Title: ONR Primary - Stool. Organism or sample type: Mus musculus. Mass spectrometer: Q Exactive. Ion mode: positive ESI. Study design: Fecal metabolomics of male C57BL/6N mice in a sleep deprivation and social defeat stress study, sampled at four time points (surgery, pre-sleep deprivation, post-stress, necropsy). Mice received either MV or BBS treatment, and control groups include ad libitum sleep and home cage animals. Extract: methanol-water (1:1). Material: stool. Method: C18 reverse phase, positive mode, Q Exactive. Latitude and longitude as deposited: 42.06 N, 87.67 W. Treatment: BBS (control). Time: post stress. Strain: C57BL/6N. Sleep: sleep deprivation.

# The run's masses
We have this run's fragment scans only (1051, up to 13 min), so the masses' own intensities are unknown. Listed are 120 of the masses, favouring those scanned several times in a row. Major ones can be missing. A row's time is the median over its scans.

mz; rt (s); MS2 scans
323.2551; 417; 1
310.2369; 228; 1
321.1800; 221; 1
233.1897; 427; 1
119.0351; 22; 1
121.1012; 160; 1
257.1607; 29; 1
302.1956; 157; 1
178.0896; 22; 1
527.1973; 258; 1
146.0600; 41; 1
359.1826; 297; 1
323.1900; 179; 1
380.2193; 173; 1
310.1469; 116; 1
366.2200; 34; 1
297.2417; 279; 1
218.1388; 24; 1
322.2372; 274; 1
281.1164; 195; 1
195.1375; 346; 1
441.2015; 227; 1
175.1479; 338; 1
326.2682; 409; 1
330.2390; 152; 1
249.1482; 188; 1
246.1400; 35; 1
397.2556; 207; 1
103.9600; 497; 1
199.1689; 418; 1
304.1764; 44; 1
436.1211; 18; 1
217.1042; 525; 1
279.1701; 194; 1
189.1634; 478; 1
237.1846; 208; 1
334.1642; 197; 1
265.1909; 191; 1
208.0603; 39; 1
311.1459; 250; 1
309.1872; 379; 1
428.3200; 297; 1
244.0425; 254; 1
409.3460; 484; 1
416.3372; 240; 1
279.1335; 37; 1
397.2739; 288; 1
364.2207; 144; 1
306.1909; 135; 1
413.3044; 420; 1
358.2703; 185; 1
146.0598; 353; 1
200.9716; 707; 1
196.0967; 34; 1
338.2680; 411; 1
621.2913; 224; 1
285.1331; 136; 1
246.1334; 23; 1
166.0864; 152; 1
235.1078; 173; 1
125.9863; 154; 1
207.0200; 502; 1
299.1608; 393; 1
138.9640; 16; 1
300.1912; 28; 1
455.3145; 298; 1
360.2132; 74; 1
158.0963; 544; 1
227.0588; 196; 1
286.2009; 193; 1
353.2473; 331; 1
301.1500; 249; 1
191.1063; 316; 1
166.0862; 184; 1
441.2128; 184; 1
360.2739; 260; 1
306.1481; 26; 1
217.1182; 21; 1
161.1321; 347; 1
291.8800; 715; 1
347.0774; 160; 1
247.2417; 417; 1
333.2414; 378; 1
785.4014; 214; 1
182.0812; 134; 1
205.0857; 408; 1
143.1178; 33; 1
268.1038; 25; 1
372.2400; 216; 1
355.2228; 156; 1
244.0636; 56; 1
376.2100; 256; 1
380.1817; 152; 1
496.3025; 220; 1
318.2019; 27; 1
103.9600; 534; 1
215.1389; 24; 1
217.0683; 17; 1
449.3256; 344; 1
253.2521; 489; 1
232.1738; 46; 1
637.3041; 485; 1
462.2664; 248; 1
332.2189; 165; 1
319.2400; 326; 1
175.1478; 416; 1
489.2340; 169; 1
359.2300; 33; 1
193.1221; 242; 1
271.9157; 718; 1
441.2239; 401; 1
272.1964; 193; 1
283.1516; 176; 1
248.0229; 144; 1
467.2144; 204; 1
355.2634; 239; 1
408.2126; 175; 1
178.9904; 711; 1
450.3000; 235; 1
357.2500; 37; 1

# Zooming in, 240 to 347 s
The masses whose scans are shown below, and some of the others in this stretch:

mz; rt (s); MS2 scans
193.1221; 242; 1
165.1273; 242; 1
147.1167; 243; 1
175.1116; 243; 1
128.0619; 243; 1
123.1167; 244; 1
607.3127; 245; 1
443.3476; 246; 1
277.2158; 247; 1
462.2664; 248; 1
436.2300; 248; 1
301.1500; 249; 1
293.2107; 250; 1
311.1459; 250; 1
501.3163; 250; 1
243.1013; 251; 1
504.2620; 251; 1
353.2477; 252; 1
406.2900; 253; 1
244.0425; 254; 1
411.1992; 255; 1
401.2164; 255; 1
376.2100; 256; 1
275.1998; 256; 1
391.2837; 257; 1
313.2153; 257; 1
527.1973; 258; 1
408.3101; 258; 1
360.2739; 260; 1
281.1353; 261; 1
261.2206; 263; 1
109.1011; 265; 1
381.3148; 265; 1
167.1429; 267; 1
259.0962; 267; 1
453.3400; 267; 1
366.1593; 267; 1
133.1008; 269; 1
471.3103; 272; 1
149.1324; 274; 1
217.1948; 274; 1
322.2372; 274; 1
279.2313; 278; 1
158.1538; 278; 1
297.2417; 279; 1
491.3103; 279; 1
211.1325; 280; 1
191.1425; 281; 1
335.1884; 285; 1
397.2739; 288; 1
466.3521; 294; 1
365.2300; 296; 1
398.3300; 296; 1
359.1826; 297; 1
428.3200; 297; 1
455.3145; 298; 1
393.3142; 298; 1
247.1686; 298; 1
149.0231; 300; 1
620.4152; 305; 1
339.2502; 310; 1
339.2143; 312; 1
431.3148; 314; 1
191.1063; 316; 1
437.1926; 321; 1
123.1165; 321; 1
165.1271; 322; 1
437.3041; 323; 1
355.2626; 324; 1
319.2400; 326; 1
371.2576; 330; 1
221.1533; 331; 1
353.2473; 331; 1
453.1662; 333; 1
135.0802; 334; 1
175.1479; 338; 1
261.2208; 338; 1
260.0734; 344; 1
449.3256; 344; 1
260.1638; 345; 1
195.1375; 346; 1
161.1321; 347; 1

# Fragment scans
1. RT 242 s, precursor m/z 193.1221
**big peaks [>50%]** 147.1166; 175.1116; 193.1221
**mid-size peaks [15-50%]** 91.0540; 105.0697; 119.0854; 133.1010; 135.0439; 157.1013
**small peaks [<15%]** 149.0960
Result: Ion formula C12H17O2+; adduct and structure open. Estimated probability 1.00.
Assigned peaks: 91.0540 = C7H7+; 105.0697 = C8H9+; 119.0854 = C9H11+; 133.1010 = C10H13+; 135.0439 = C8H7O2+; 147.1166 = C11H15+; 149.0960 = C10H13O+; 157.1013 = C12H13+; 175.1116 = C12H15O+; 193.1221 = C12H17O2+ precursor

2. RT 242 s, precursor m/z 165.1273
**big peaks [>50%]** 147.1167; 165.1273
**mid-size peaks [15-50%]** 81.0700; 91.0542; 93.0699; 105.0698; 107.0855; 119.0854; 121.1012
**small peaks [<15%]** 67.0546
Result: C11H17O+; most likely C11H16O as [M+H]+. No structure assigned. Estimated probability 0.82. Class: Organooxygen compounds.
Chance of each structure for C11H16O [M+H]+: bicyclo[5.3.1]undec-7-en-2-one, O=C1CCCCC2=CCCC1C2: 0.10; other: 0.90
Assigned peaks: 67.0546 = C5H7+; 81.0700 = C6H9+; 91.0542 = C7H7+; 93.0699 = C7H9+; 105.0698 = C8H9+; 107.0855 = C8H11+; 119.0854 = C9H11+; 121.1012 = C9H13+; 147.1167 = C11H15+; 165.1273 = C11H17O+ precursor

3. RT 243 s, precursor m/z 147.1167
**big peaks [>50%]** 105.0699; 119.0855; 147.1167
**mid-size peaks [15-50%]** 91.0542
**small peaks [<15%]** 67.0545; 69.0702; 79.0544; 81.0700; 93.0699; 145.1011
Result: Comes out with scan 2, and together they fit one molecule, C11H16O, as [M+H]+ there and [M+H-H2O]+ here. That would make the ion C11H15+.
Assigned peaks: 67.0545 = C5H7+; 69.0702 = C5H9+; 79.0544 = C6H7+; 81.0700 = C6H9+; 91.0542 = C7H7+; 93.0699 = C7H9+; 105.0699 = C8H9+; 119.0855 = C9H11+; 147.1167 = C11H15+ precursor

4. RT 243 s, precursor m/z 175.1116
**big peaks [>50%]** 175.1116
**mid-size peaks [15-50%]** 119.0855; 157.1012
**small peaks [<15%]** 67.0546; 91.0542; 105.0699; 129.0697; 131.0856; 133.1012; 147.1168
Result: Ion formula C12H15O+; adduct and structure open. Estimated probability 1.00.
Assigned peaks: 67.0546 = C5H7+; 91.0542 = C7H7+; 105.0699 = C8H9+; 119.0855 = C9H11+; 129.0697 = C10H9+; 131.0856 = C10H11+; 133.1012 = C10H13+; 147.1168 = C11H15+; 157.1012 = C12H13+; 175.1116 = C12H15O+ precursor

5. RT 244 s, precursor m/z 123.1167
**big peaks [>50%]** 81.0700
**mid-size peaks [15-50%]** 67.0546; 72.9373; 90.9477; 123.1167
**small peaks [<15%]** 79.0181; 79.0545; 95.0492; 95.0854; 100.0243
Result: Ion formula C9H15+; adduct and structure open. Estimated probability 1.00.
Assigned peaks: 67.0546 = C5H7+; 79.0545 = C6H7+; 81.0700 = C6H9+; 95.0854 = C7H11+; 123.1167 = C9H15+ precursor

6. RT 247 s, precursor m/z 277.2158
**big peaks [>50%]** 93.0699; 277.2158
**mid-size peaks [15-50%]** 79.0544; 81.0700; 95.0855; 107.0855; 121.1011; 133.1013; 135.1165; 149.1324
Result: Ion formula C18H29O2+; adduct and structure open. Estimated probability 1.00.
Assigned peaks: 79.0544 = C6H7+; 81.0700 = C6H9+; 93.0699 = C7H9+; 95.0855 = C7H11+; 107.0855 = C8H11+; 121.1011 = C9H13+; 133.1013 = C10H13+; 135.1165 = C10H15+; 149.1324 = C11H17+; 277.2158 = C18H29O2+ precursor

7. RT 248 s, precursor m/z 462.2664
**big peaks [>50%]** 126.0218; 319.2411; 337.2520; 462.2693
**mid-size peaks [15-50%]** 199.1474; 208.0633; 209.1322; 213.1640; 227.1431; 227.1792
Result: Best ion formula, uncertain: C26H40NO4S+. Estimated probability 0.64.
Assigned peaks: 126.0218 = C2H8NO3S+; 199.1474 = C15H19+; 208.0633 = C7H14NO4S+; 209.1322 = C16H17+; 213.1640 = C16H21+; 227.1431 = C16H19O+; 227.1792 = C17H23+; 319.2411 = C24H31+; 337.2520 = C24H33O+; 462.2693 = C26H40NO4S+ precursor

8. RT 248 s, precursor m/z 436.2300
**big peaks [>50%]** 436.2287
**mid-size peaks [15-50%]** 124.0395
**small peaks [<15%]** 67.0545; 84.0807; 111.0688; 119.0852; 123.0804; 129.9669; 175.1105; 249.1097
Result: By mass alone: 124.0395 C6H6NO2+, 123.0804 C8H11O+, 119.0852 C9H11+, 84.0807 C5H10N+, 67.0545 C5H7+. No confident formula. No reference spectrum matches.

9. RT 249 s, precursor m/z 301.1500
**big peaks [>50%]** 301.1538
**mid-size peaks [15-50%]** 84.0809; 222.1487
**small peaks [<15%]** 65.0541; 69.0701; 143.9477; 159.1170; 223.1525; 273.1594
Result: By mass alone: 84.0809 C5H10N+, 69.0701 C5H9+. Often a marker: 84.0809 (lysine or pipecolate immonium); isomers are possible. No confident formula. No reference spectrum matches.

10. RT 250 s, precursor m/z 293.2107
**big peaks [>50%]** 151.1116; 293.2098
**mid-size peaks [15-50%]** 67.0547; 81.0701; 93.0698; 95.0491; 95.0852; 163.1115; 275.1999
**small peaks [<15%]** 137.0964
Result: Ion formula C18H29O3+; adduct and structure open. Estimated probability 1.00.
Assigned peaks: 67.0547 = C5H7+; 81.0701 = C6H9+; 93.0698 = C7H9+; 95.0491 = C6H7O+; 95.0852 = C7H11+; 137.0964 = C9H13O+; 151.1116 = C10H15O+; 163.1115 = C11H15O+; 275.1999 = C18H27O2+; 293.2098 = C18H29O3+ precursor

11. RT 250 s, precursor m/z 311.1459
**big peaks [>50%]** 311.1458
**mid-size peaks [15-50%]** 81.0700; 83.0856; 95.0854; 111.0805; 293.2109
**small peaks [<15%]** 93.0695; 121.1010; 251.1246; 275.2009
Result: Best ion formula, uncertain: C14H24NaO6+. Estimated probability 0.50.
Assigned peaks: 81.0700 = C6H9+; 83.0856 = C6H11+; 93.0695 = C7H9+; 95.0854 = C7H11+; 111.0805 = C7H11O+; 121.1010 = C9H13+; 251.1246 = C12H20NaO4+; 311.1458 = C14H24NaO6+ precursor

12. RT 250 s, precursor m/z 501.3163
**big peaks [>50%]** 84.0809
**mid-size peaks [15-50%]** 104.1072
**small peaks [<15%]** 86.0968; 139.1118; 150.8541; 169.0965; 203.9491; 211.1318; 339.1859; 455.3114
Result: Losses from the precursor: CH2O2 to 455.3114. Tentative formulas, best first: C25H45N2O8+, score 0.89. The first would be C25H44N2O8 as [M+H]+. Assuming C25H45N2O8+: fragments: 455.3114 C24H43N2O6+, 211.1318 C12H19O3+, 169.0965 C8H13N2O2+, 139.1118 C9H15O+, 104.1072 C5H14NO+, 86.0968 C5H12N+, 84.0809 C5H10N+. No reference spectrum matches.

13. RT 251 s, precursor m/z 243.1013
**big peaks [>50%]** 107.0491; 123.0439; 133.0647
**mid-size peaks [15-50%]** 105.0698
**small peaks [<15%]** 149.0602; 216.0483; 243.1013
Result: Equol, C15H14O3, [M+H]+, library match (level 2). SMILES Oc1ccc(C2COc3cc(O)ccc3C2)cc1. Class: Phenylpropanoids and polyketides / Isoflavonoids.
Assigned peaks: 105.0698 = C8H9+; 107.0491 = C7H7O+ hydroxybenzyl; 123.0439 = C7H7O2+; 133.0647 = C9H9O+; 149.0602 = C9H9O2+ (piece *C1COc2cc(O)ccc2C1); 243.1013 = C15H15O3+ precursor

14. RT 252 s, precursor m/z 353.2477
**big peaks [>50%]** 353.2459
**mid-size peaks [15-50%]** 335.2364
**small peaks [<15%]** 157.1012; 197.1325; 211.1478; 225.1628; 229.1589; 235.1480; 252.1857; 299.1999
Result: Ion formula C24H33O2+; adduct and structure open. Estimated probability 0.99. Class: Steroids and steroid derivatives. Possibly formed in the source.
Assigned peaks: 157.1012 = C12H13+; 197.1325 = C15H17+; 211.1478 = C16H19+; 225.1628 = C17H21+; 229.1589 = C16H21O+; 235.1480 = C18H19+; 252.1857 = C19H24+•; 299.1999 = C20H27O2+; 335.2364 = C24H31O+; 353.2459 = C24H33O2+ precursor

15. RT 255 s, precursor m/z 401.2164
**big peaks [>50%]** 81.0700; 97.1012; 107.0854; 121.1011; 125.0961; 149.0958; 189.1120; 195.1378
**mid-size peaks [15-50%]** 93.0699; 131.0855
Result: C20H33O8+; most likely C20H32O8 as [M+H]+. No structure assigned. Estimated probability 0.90.
Assigned peaks: 81.0700 = C6H9+; 93.0699 = C7H9+; 97.1012 = C7H13+; 107.0854 = C8H11+; 121.1011 = C9H13+; 125.0961 = C8H13O+; 131.0855 = C10H11+; 149.0958 = C10H13O+; 189.1120 = C9H17O4+; 195.1378 = C12H19O2+

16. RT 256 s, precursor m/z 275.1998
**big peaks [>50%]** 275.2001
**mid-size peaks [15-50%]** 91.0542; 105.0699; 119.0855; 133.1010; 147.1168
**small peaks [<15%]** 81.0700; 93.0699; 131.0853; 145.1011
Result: Ion formula C18H27O2+; adduct and structure open. Estimated probability 1.00. Class: Fatty Acyls.
Assigned peaks: 81.0700 = C6H9+; 91.0542 = C7H7+; 93.0699 = C7H9+; 105.0699 = C8H9+; 119.0855 = C9H11+; 131.0853 = C10H11+; 133.1010 = C10H13+; 145.1011 = C11H13+; 147.1168 = C11H15+; 275.2001 = C18H27O2+ precursor

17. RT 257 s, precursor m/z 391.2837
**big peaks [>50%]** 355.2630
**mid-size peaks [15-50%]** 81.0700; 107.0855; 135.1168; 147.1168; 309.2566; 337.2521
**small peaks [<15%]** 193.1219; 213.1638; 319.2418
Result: [M+H]+ of 12-Ketolithocholic acid (C24H38O4); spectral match. CC(CCC(=O)O)C1CCC2C3CCC4CC(O)CCC4(C)C3CC(=O)C12C. Class: Lipids and lipid-like molecules > Steroids and steroid derivatives.
Assigned peaks: 81.0700 = C6H9+; 107.0855 = C8H11+; 135.1168 = C10H15+; 147.1168 = C11H15+; 213.1638 = C16H21+; 309.2566 = C23H33+; 319.2418 = C24H31+; 337.2521 = C24H33O+; 355.2630 = C24H35O2+

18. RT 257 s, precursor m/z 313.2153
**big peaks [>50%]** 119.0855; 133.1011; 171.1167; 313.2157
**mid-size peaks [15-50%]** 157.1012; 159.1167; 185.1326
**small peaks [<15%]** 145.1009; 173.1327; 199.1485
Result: Best ion formula, uncertain: C21H29O2+. Estimated probability 0.81.
Assigned peaks: 119.0855 = C9H11+; 133.1011 = C10H13+; 145.1009 = C11H13+; 157.1012 = C12H13+; 159.1167 = C12H15+; 171.1167 = C13H15+; 173.1327 = C13H17+; 185.1326 = C14H17+; 199.1485 = C15H19+; 313.2157 = C21H29O2+ precursor

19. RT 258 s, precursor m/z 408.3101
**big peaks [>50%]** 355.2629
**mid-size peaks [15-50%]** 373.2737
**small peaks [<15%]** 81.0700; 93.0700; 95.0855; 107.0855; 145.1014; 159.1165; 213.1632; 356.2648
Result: Appears at about the same time as scan 17, and the two masses fit one molecule, C24H38O4, as [M+H]+ there and [M+NH4]+ here. So this ion is probably C24H42NO4+.
Assigned peaks: 81.0700 = C6H9+; 93.0700 = C7H9+; 95.0855 = C7H11+; 107.0855 = C8H11+; 145.1014 = C11H13+; 159.1165 = C12H15+; 213.1632 = C16H21+; 355.2629 = C24H35O2+; 373.2737 = C24H37O3+

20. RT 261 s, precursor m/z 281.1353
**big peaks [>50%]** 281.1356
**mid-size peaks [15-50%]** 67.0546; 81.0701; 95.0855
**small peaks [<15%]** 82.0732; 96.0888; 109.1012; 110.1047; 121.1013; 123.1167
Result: Ion formula C13H22NaO5+; adduct and structure open. Another ion of the same compound would help confirm this. Estimated probability 0.94.
Assigned peaks: 67.0546 = C5H7+; 81.0701 = C6H9+; 95.0855 = C7H11+; 109.1012 = C8H13+; 121.1013 = C9H13+; 123.1167 = C9H15+; 281.1356 = C13H22NaO5+ precursor

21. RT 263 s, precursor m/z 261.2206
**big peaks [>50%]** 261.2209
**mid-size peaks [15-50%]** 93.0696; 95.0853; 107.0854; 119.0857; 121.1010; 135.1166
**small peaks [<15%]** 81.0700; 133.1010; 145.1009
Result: Ion formula C18H29O+; adduct and structure open. Estimated probability 1.00.
Assigned peaks: 81.0700 = C6H9+; 93.0696 = C7H9+; 95.0853 = C7H11+; 107.0854 = C8H11+; 119.0857 = C9H11+; 121.1010 = C9H13+; 133.1010 = C10H13+; 135.1166 = C10H15+; 145.1009 = C11H13+; 261.2209 = C18H29O+ precursor

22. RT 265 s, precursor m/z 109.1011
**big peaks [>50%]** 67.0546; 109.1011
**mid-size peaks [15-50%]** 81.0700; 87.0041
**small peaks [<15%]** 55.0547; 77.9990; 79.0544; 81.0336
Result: Ion formula C8H13+; adduct and structure open. Estimated probability 1.00.
Assigned peaks: 55.0547 = C4H7+; 67.0546 = C5H7+; 79.0544 = C6H7+; 81.0700 = C6H9+; 109.1011 = C8H13+ precursor

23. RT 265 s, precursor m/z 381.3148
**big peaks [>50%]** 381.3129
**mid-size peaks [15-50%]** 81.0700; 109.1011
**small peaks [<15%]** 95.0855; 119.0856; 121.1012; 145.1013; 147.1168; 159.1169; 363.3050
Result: Ion formula C27H41O+; adduct and structure open. Estimated probability 1.00. Class: Steroids and steroid derivatives.
Chance of each structure: Secalciferol, C=C1CCC(O)CC1=CC=C1CCCC2(C)C1CCC2C(C)CCC(O)C(C)(C)O as [M+H-2H2O]+: 0.17; C=C(C)CC=CC(C)C1CCC2C3=CC=C4CC(O)CCC4(C)C3CCC21C as [M+H]+: 0.16; 22,25-dihydroxyvitamin D3, C=C1CCC(O)CC1=CC=C1CCCC2(C)C1CCC2C(C)C(O)CCC(C)(C)O as [M+H-2H2O]+: 0.07; CC(C=CC1CC1C)C1CCC2C3=CC=C4CC(O)CCC4(C)C3CCC21C as [M+H]+: 0.06; Calcitriol, C=C1C(=CC=C2CCCC3(C)C2CCC3C(C)CCCC(C)(C)O)CC(O)CC1O as [M+H-2H2O]+: 0.05; other: 0.49
Assigned peaks: 81.0700 = C6H9+; 95.0855 = C7H11+; 109.1011 = C8H13+; 119.0856 = C9H11+; 121.1012 = C9H13+; 145.1013 = C11H13+; 147.1168 = C11H15+; 159.1169 = C12H15+; 363.3050 = C27H39+; 381.3129 = C27H41O+ precursor

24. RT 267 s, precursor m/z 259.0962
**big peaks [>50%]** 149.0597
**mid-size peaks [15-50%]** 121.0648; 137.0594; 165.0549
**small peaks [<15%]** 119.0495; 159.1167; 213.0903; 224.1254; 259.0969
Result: Ion formula C15H15O4+; adduct and structure open. Estimated probability 1.00. Class: Stilbenes.
Assigned peaks: 119.0495 = C8H7O+; 121.0648 = C8H9O+; 137.0594 = C8H9O2+; 149.0597 = C9H9O2+; 159.1167 = C12H15+; 165.0549 = C9H9O3+; 213.0903 = C14H13O2+; 259.0969 = C15H15O4+ precursor

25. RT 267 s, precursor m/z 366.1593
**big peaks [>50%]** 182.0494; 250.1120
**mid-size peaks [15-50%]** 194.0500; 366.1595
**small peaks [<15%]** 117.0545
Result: C16H24N5O3S+; most likely C16H23N5O3S as [M+H]+. No structure assigned. Estimated probability 0.95. Class: Purine nucleosides.
Chance of each structure for C16H23N5O3S [M+H]+: CSc1nc(NCC=C(C)C)c2ncn(C3CC(O)C(CO)O3)c2n1 (in silico): 0.19; other: 0.81
Assigned peaks: 117.0545 = C5H9O3+; 182.0494 = C6H8N5S+; 194.0500 = C7H8N5S+; 250.1120 = C11H16N5S+; 366.1595 = C16H24N5O3S+ precursor

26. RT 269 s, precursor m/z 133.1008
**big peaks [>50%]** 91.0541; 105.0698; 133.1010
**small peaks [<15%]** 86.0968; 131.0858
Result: Ion formula C10H13+; adduct and structure open. Estimated probability 1.00.
Assigned peaks: 91.0541 = C7H7+; 105.0698 = C8H9+; 133.1010 = C10H13+ precursor

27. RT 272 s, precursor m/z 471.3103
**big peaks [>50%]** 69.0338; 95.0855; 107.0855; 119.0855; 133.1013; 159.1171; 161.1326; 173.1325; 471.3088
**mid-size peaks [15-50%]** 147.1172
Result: Ion formula C29H43O5+; adduct and structure open. Estimated probability 0.99.
Assigned peaks: 69.0338 = C4H5O+; 95.0855 = C7H11+; 107.0855 = C8H11+; 119.0855 = C9H11+; 133.1013 = C10H13+; 147.1172 = C11H15+; 159.1171 = C12H15+; 161.1326 = C12H17+; 173.1325 = C13H17+; 471.3088 = C29H43O5+ precursor

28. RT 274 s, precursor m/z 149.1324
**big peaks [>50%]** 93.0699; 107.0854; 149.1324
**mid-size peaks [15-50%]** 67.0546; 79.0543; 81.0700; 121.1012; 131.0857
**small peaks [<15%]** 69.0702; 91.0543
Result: Ion formula C11H17+; adduct and structure open. Estimated probability 1.00.
Assigned peaks: 67.0546 = C5H7+; 69.0702 = C5H9+; 79.0543 = C6H7+; 81.0700 = C6H9+; 91.0543 = C7H7+; 93.0699 = C7H9+; 107.0854 = C8H11+; 121.1012 = C9H13+; 149.1324 = C11H17+ precursor

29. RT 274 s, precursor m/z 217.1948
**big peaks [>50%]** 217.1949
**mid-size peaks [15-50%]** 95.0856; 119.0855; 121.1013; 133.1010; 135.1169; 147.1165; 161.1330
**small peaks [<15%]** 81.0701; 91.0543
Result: Ion formula C16H25+; adduct and structure open. Estimated probability 1.00.
Assigned peaks: 81.0701 = C6H9+; 91.0543 = C7H7+; 95.0856 = C7H11+; 119.0855 = C9H11+; 121.1013 = C9H13+; 133.1010 = C10H13+; 135.1169 = C10H15+; 147.1165 = C11H15+; 161.1330 = C12H17+; 217.1949 = C16H25+ precursor

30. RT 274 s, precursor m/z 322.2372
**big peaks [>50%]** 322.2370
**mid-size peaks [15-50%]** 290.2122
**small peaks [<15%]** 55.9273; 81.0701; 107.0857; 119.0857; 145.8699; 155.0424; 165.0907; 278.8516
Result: Ion formula C19H32NO3+; adduct and structure open. Estimated probability 0.96.
Chance of each structure for C19H31NO3 [M+H]+: 13-O-methylviriditin, CCCCC(C=C(C)C=CC=CC(=O)N1CCCC1CO)OC: 0.16; COC1C(NCC(C)=O)CCC2(CO2)C1C(C)=CCC=C(C)C: 0.09; COCCCC1(CO)CN(CCCc2ccccc2)CCC1O: 0.08; COC(=O)CCCC=CCC1CC2CC(C1NC(C)=O)C2(C)C: 0.07; other: 0.60
Assigned peaks: 81.0701 = C6H9+; 107.0857 = C8H11+; 119.0857 = C9H11+; 165.0907 = C10H13O2+; 290.2122 = C18H28NO2+; 322.2370 = C19H32NO3+ precursor

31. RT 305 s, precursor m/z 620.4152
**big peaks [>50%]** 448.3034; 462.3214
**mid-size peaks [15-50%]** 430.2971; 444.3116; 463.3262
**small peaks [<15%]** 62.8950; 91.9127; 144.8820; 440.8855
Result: Tentative formulas, best first: C35H58NO8+, score 0.64. Assuming C35H58NO8+: fragment formulas: 462.3214 C27H44NO5+, 444.3116 C27H42NO4+, 430.2971 C26H40NO4+. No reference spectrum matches.

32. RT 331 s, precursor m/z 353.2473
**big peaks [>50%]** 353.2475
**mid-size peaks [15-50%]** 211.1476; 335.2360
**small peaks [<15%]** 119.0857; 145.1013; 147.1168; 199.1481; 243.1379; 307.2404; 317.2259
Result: Ion formula C24H33O2+; adduct and structure open. Estimated probability 1.00. Class: Steroids and steroid derivatives.
Assigned peaks: 119.0857 = C9H11+; 145.1013 = C11H13+; 147.1168 = C11H15+; 199.1481 = C15H19+; 211.1476 = C16H19+; 243.1379 = C16H19O2+; 307.2404 = C23H31+; 317.2259 = C24H29+; 335.2360 = C24H31O+; 353.2475 = C24H33O2+ precursor

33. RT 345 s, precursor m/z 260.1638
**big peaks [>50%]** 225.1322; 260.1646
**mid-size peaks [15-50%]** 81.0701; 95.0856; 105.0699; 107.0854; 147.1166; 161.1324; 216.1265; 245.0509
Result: Best ion formula, uncertain: C16H22NO2+. Estimated probability 0.52.
Assigned peaks: 81.0701 = C6H9+; 95.0856 = C7H11+; 105.0699 = C8H9+; 107.0854 = C8H11+; 147.1166 = C11H15+; 161.1324 = C12H17+; 260.1646 = C16H22NO2+ precursor

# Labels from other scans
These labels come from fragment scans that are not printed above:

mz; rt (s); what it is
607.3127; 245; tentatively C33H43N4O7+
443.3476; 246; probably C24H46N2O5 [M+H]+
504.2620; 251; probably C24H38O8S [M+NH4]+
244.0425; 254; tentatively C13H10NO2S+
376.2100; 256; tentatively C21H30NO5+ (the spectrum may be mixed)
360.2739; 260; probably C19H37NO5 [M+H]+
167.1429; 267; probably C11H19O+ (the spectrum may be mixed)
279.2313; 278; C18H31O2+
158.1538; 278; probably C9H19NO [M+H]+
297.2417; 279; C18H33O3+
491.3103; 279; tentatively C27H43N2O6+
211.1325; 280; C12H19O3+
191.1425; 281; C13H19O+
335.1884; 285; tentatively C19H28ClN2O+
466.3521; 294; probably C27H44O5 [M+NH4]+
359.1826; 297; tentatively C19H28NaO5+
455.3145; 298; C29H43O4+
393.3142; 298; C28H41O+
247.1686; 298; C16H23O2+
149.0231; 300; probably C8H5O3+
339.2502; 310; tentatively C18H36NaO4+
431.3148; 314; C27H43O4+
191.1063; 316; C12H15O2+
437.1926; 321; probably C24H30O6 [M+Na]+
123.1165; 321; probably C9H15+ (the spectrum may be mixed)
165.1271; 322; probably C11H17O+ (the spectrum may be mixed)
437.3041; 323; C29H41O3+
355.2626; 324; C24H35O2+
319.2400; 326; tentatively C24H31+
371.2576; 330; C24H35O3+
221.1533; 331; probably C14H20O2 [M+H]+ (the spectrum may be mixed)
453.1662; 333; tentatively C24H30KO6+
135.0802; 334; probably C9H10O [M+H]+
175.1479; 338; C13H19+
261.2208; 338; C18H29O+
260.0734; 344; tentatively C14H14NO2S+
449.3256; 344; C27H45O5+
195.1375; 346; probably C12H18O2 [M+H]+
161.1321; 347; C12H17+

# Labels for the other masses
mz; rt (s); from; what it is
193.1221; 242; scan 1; C12H17O2+
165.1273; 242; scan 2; probably C11H16O [M+H]+
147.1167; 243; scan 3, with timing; probably [M+H-H2O]+ of the molecule that gives 165.1273 (C11H16O)
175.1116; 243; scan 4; C12H15O+
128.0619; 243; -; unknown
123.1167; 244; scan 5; C9H15+
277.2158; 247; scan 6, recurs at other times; C18H29O2+ (perhaps background, or a peak's tail)
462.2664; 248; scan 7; tentatively C26H40NO4S+
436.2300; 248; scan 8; unknown
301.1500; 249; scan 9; unknown
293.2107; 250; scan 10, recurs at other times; C18H29O3+ (perhaps background, or a peak's tail)
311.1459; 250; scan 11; tentatively C14H24NaO6+
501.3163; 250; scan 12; unknown
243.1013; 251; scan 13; putatively Equol, C15H14O3 [M+H]+
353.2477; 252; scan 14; C24H33O2+
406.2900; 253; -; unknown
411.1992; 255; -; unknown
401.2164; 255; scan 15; probably C20H32O8 [M+H]+
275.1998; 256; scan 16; C18H27O2+
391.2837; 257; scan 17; putatively 12-Ketolithocholic acid, C24H38O4 [M+H]+
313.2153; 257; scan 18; tentatively C21H29O2+
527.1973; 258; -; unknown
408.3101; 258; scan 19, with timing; probably [M+NH4]+ of the molecule that gives 391.2837 (putatively 12-Ketolithocholic acid)
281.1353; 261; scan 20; probably C13H22NaO5+
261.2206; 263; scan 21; C18H29O+
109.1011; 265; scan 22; C8H13+
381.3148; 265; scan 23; C27H41O+
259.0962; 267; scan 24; C15H15O4+
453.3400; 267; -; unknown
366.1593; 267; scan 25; probably C16H23N5O3S [M+H]+
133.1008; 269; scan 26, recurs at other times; C10H13+ (perhaps background, or a peak's tail)
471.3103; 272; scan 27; C29H43O5+
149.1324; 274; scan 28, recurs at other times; C11H17+ (perhaps background, or a peak's tail)
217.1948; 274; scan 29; C16H25+
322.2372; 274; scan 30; C19H32NO3+
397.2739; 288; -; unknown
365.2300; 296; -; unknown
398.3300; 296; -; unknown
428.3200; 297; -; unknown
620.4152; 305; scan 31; unknown
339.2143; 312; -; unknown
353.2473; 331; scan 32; C24H33O2+
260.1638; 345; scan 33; tentatively C16H22NO2+

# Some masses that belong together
- At 242 s, 2 masses probably come from one molecule, C11H16O: 165.1273 [M+H]+ and 147.1167 [M+H-H2O]+.
- At 257 s, 2 masses probably come from one molecule, putatively 12-Ketolithocholic acid (C24H38O4): 391.2837 [M+H]+ and 408.3101 [M+NH4]+.